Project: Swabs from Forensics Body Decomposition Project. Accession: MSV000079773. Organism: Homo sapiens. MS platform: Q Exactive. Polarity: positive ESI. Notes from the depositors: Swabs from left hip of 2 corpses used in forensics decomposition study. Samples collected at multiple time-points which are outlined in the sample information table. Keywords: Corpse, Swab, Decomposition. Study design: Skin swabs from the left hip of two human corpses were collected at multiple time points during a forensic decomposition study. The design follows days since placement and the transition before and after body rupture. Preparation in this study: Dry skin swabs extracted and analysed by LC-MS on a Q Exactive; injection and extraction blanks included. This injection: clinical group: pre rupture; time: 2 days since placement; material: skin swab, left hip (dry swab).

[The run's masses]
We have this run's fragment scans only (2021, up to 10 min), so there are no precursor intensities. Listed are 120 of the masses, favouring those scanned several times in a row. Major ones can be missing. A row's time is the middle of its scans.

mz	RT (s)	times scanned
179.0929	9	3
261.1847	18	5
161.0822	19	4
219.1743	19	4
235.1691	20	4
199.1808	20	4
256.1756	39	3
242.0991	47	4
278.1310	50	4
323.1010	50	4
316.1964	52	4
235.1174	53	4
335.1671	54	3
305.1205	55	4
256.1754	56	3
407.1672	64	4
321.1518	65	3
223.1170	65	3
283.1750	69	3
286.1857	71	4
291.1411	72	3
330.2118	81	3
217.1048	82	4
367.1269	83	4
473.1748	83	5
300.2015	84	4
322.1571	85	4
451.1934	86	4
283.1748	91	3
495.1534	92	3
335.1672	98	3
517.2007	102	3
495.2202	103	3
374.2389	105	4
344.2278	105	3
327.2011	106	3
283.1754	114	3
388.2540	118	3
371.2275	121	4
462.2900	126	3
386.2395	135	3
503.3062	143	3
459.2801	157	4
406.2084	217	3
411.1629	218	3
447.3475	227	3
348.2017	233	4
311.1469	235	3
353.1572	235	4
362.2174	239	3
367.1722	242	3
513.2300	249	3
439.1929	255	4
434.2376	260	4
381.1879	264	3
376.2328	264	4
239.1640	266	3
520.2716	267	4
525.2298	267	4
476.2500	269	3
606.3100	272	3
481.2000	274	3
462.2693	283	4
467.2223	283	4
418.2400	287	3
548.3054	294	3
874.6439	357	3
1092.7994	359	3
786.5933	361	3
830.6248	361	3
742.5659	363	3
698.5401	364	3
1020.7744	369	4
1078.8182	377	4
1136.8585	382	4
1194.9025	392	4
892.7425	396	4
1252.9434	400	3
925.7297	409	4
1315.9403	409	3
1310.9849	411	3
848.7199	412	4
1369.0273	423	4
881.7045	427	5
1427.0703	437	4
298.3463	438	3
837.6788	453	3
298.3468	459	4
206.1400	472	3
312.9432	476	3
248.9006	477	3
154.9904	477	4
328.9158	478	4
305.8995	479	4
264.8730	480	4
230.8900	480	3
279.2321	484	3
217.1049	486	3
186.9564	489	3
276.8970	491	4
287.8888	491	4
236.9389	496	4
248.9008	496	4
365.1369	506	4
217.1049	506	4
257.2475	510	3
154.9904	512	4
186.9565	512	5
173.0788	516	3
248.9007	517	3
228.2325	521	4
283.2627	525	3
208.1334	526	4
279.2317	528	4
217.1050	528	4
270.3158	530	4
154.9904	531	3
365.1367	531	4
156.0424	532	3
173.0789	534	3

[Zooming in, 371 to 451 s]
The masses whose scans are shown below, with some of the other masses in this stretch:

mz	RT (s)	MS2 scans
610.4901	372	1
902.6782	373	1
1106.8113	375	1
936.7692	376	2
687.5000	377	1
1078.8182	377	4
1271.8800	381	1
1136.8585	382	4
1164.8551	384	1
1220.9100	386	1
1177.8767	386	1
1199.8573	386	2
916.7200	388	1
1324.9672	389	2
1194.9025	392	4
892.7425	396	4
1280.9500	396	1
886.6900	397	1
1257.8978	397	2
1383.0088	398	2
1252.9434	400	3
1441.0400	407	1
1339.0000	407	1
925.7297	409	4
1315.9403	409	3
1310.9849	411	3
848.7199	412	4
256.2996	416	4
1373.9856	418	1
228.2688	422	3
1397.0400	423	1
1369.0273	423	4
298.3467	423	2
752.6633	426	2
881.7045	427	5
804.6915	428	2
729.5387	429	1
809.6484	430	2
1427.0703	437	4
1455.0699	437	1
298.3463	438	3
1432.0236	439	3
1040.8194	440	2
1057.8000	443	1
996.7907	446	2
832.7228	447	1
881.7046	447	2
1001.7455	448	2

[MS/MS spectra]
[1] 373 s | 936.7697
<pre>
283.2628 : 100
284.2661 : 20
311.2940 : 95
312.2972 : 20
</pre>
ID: Likely CCCCCCCCCCCCCCCCCC(=O)OCCOCCOCCOCCOCCOCCOCCOCCOCCOC(=O)CCCCCCCCCCCCCCC or a close isomer (C52H102O12, [M+NH4]+). Class: Glycerolipids.
Peaks:
311.2940 C20H39O2+
283.2628 C18H35O2+

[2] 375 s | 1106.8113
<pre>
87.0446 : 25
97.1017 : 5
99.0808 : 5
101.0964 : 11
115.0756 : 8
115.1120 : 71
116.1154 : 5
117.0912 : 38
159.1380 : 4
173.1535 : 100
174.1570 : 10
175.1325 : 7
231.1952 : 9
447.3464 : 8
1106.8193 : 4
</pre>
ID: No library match. No confident formula. Fragments with one fitting formula: 97.1017 C7H13+, 87.0446 C4H7O2+.

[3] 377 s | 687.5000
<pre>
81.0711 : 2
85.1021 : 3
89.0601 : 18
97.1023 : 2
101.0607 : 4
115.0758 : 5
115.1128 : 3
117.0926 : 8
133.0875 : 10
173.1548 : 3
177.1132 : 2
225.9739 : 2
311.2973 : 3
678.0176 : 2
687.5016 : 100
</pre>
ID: Ion C36H72NaO10+, likely [M+Na]+ of C36H72O10; structure open. Another ion of the same compound would help confirm this.
Peaks:
687.5016 C36H72NaO10+ precursor
311.2973 C20H39O2+
173.1548 C10H21O2+
115.1128 C7H15O+
115.0758 C6H11O2+
101.0607 C5H9O2+
97.1023 C7H13+
85.1021 C6H13+
81.0711 C6H9+

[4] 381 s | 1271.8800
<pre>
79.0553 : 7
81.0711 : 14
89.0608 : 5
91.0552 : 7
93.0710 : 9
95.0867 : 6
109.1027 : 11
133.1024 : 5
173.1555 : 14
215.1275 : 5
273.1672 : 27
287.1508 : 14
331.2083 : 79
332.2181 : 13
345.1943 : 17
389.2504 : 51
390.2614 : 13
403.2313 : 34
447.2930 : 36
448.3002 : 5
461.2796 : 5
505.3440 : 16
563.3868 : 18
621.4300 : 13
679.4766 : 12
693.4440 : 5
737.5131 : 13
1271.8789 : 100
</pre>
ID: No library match. No confident formula. Fragments with one fitting formula: 95.0867 C7H11+, 93.0710 C7H9+, 91.0552 C7H7+, 89.0608 C4H9O2+, 81.0711 C6H9+, 79.0553 C6H7+.

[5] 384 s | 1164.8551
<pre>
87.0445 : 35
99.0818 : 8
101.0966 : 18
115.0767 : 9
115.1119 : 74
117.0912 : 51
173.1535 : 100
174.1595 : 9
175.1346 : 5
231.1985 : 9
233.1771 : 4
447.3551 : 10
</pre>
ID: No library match. No confident formula. Fragments with one fitting formula: 115.0767 C6H11O2+, 87.0445 C4H7O2+.

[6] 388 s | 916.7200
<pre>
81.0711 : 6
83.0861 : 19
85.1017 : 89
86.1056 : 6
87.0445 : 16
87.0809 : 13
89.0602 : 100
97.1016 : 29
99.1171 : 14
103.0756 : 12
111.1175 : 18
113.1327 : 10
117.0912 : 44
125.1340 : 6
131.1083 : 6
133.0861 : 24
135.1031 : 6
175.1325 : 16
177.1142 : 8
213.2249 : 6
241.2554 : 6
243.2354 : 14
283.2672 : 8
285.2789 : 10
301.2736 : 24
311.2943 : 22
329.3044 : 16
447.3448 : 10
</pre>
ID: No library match. No confident formula. Fragments with one fitting formula: 113.1327 C8H17+, 111.1175 C8H15+, 99.1171 C7H15+, 97.1016 C7H13+, 89.0602 C4H9O2+, 87.0445 C4H7O2+, 85.1017 C6H13+, 83.0861 C6H11+, 81.0711 C6H9+.

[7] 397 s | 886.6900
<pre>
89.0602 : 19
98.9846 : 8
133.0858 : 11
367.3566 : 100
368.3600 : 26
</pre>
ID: Ion C46H96NO14+, likely [M+NH4]+ of C46H92O14; structure open.
Peaks:
367.3566 C24H47O2+
89.0602 C4H9O2+
Candidates for C46H92O14 [M+NH4]+, with the chance of each:
CCCCCCCCCCCCCCCCCCCCCC(=O)OCCOCCOCCOCCOCCOCCOCCOCCOCCOCCOCCOCCO (in silico): 19%
none of these: 81%

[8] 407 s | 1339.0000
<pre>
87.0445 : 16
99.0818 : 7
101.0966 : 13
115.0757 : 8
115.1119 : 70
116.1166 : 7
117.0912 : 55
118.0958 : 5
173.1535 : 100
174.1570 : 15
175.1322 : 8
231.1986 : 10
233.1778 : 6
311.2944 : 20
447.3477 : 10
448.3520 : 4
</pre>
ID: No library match. No confident formula. Fragments with one fitting formula: 99.0818 C6H11O+, 87.0445 C4H7O2+.

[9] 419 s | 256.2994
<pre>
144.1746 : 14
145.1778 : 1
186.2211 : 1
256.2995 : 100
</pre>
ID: Composition C17H38N+; not identified further.
Peaks:
256.2995 C17H38N+ precursor
186.2211 C12H28N+ (loss of C5H10)
144.1746 C9H22N+

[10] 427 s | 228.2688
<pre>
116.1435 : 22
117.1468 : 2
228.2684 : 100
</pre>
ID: Composition C15H34N+; not identified further. Class: Organonitrogen compounds.
Peaks:
228.2684 C15H34N+ precursor
116.1435 C7H18N+

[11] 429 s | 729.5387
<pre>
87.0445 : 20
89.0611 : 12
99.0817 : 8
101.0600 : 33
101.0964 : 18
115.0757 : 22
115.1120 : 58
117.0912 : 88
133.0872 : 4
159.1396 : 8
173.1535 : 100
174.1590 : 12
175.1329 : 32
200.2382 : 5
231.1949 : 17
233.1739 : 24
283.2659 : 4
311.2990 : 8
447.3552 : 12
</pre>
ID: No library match. No confident formula. Fragments with one fitting formula: 99.0817 C6H11O+, 87.0445 C4H7O2+.

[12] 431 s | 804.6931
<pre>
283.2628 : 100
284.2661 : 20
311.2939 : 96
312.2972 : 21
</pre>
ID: Likely CCCCCCCCCCCCCCCCCC(=O)OCCOCCOCCOCCOCCOCCOC(=O)CCCCCCCCCCCCCCC or a close isomer (C46H90O9, [M+NH4]+).
Peaks:
311.2939 C20H39O2+
283.2628 C18H35O2+

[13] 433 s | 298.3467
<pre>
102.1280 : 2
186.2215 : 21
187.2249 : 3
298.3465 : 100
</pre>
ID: Composition C20H44N+; not identified further. Class: Organonitrogen compounds.
Peaks:
298.3465 C20H44N+ precursor
186.2215 C12H28N+
102.1280 C6H16N+

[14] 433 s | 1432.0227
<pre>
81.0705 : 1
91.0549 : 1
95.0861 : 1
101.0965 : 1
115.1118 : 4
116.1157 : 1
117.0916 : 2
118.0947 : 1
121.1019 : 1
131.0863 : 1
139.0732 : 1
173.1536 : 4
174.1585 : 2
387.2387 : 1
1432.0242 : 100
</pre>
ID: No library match. No confident formula. Fragments with one fitting formula: 131.0863 C10H11+, 121.1019 C9H13+, 117.0916 C6H13O2+, 95.0861 C7H11+, 91.0549 C7H7+, 81.0705 C6H9+.

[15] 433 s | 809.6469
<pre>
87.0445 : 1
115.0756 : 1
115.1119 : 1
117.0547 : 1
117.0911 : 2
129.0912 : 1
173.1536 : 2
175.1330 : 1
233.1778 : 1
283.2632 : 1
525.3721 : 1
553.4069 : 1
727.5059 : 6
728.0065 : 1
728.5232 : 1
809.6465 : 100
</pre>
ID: Appears at about the same time as scan 12, and the two masses fit one molecule, C46H90O9, as [M+NH4]+ there and [M+Na]+ here. So this ion is probably C46H90NaO9+.
Peaks:
809.6465 C46H90NaO9+ precursor
553.4069 C30H58NaO7+
283.2632 C18H35O2+
175.1330 C9H19O3+
173.1536 C10H21O2+
129.0912 C7H13O2+
117.0911 C6H13O2+
117.0547 C5H9O3+
115.1119 C7H15O+
115.0756 C6H11O2+
87.0445 C4H7O2+

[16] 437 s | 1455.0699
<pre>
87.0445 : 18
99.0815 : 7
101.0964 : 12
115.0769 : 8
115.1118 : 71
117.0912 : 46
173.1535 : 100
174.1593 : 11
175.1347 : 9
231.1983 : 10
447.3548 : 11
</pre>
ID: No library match. No confident formula. Fragments with one fitting formula: 99.0815 C6H11O+, 87.0445 C4H7O2+.

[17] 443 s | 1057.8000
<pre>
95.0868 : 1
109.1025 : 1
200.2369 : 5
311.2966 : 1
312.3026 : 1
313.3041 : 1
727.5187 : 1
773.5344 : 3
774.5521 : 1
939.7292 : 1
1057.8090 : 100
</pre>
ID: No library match. No confident formula. Fragments with one fitting formula: 109.1025 C8H13+, 95.0868 C7H11+.

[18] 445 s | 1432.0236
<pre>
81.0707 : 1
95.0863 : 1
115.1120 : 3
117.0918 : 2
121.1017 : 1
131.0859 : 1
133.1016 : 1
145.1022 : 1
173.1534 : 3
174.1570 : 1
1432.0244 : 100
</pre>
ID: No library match. No confident formula. Fragments with one fitting formula: 145.1022 C11H13+, 131.0859 C10H11+, 121.1017 C9H13+, 117.0918 C6H13O2+, 95.0863 C7H11+, 81.0707 C6H9+.

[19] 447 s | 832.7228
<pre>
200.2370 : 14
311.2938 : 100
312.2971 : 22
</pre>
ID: [M+NH4]+ of C48H94O9; a weak lead is CCCCCCCCCCCCCCCCCC(=O)OCCOCCOCCOCCOCCOCCOC(=O)CCCCCCCCCCCCCCCCC or something close to it.
Peaks:
311.2938 C20H39O2+
200.2370 C13H30N+

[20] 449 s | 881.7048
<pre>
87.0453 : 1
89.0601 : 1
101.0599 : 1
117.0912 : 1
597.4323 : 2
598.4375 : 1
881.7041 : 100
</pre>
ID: Ion formula probably C50H98NaO10+.
Peaks:
881.7041 C50H98NaO10+ precursor
597.4323 C32H62NaO8+
117.0912 C6H13O2+
101.0599 C5H9O2+
87.0453 C4H7O2+
Candidates for C50H98O10 [M+Na]+, with the chance of each:
CCCCCCCCCCCCCCCCCC(=O)OCCOCCOCCOCCOCCOCCOCCOC(=O)CCCCCCCCCCCCCCCCC: 36%
CCCCCCCCCCCCCCCCCC(=O)OCC(COCCOCCOCCOCCOCCOC)OC(=O)CCCCCCCCCCCCCCCCC: 9%
none of these: 55%

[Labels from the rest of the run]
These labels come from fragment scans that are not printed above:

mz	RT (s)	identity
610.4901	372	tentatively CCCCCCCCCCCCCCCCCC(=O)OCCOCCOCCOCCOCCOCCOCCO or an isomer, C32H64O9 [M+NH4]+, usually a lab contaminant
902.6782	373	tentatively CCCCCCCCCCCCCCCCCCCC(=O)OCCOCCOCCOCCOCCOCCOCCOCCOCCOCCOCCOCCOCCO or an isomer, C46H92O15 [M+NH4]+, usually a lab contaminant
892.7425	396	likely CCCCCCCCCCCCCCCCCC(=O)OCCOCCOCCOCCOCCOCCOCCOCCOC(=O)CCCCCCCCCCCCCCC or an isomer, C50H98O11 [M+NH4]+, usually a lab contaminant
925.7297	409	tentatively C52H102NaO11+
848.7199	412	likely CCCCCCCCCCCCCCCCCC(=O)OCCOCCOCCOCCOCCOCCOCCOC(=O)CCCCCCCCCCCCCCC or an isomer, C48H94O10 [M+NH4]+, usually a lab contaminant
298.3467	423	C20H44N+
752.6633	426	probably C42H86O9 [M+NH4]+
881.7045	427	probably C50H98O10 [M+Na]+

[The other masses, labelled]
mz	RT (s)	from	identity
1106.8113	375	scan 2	not assigned
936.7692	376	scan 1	likely CCCCCCCCCCCCCCCCCC(=O)OCCOCCOCCOCCOCCOCCOCCOCCOCCOC(=O)CCCCCCCCCCCCCCC or an isomer, C52H102O12 [M+NH4]+, usually a lab contaminant
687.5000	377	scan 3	probably C36H72O10 [M+Na]+
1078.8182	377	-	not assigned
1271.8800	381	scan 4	not assigned
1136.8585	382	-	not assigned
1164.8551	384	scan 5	not assigned
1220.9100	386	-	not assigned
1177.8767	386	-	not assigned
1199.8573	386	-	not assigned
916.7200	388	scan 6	not assigned
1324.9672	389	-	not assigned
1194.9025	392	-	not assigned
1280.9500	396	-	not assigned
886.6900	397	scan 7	probably C46H92O14 [M+NH4]+
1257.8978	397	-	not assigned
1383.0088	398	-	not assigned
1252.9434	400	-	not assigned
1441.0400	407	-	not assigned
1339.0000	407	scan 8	not assigned
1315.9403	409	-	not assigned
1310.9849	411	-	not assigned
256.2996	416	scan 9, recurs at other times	C17H38N+ (perhaps background, or a peak's tail)
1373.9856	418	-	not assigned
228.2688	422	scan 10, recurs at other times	C15H34N+ (perhaps background, or a peak's tail)
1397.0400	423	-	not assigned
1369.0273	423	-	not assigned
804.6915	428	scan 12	likely CCCCCCCCCCCCCCCCCC(=O)OCCOCCOCCOCCOCCOCCOC(=O)CCCCCCCCCCCCCCC or an isomer, C46H90O9 [M+NH4]+, usually a lab contaminant
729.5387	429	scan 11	not assigned
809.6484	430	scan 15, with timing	probably [M+Na]+ of the molecule that gives 804.6915 (C46H90O9), usually a lab contaminant
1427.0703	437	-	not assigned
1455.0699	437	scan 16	not assigned
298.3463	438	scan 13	C20H44N+
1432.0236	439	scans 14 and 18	not assigned
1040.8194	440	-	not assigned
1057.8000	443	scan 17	not assigned
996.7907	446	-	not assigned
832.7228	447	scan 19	tentatively CCCCCCCCCCCCCCCCCC(=O)OCCOCCOCCOCCOCCOCCOC(=O)CCCCCCCCCCCCCCCCC or an isomer, C48H94O9 [M+NH4]+, usually a lab contaminant
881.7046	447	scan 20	tentatively C50H98NaO10+
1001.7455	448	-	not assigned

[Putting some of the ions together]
- At 428 s, 2 masses probably come from one molecule, likely CCCCCCCCCCCCCCCCCC(=O)OCCOCCOCCOCCOCCOCCOC(=O)CCCCCCCCCCCCCCC or an isomer (C46H90O9), usually a lab contaminant: 804.6915 [M+NH4]+ and 809.6484 [M+Na]+.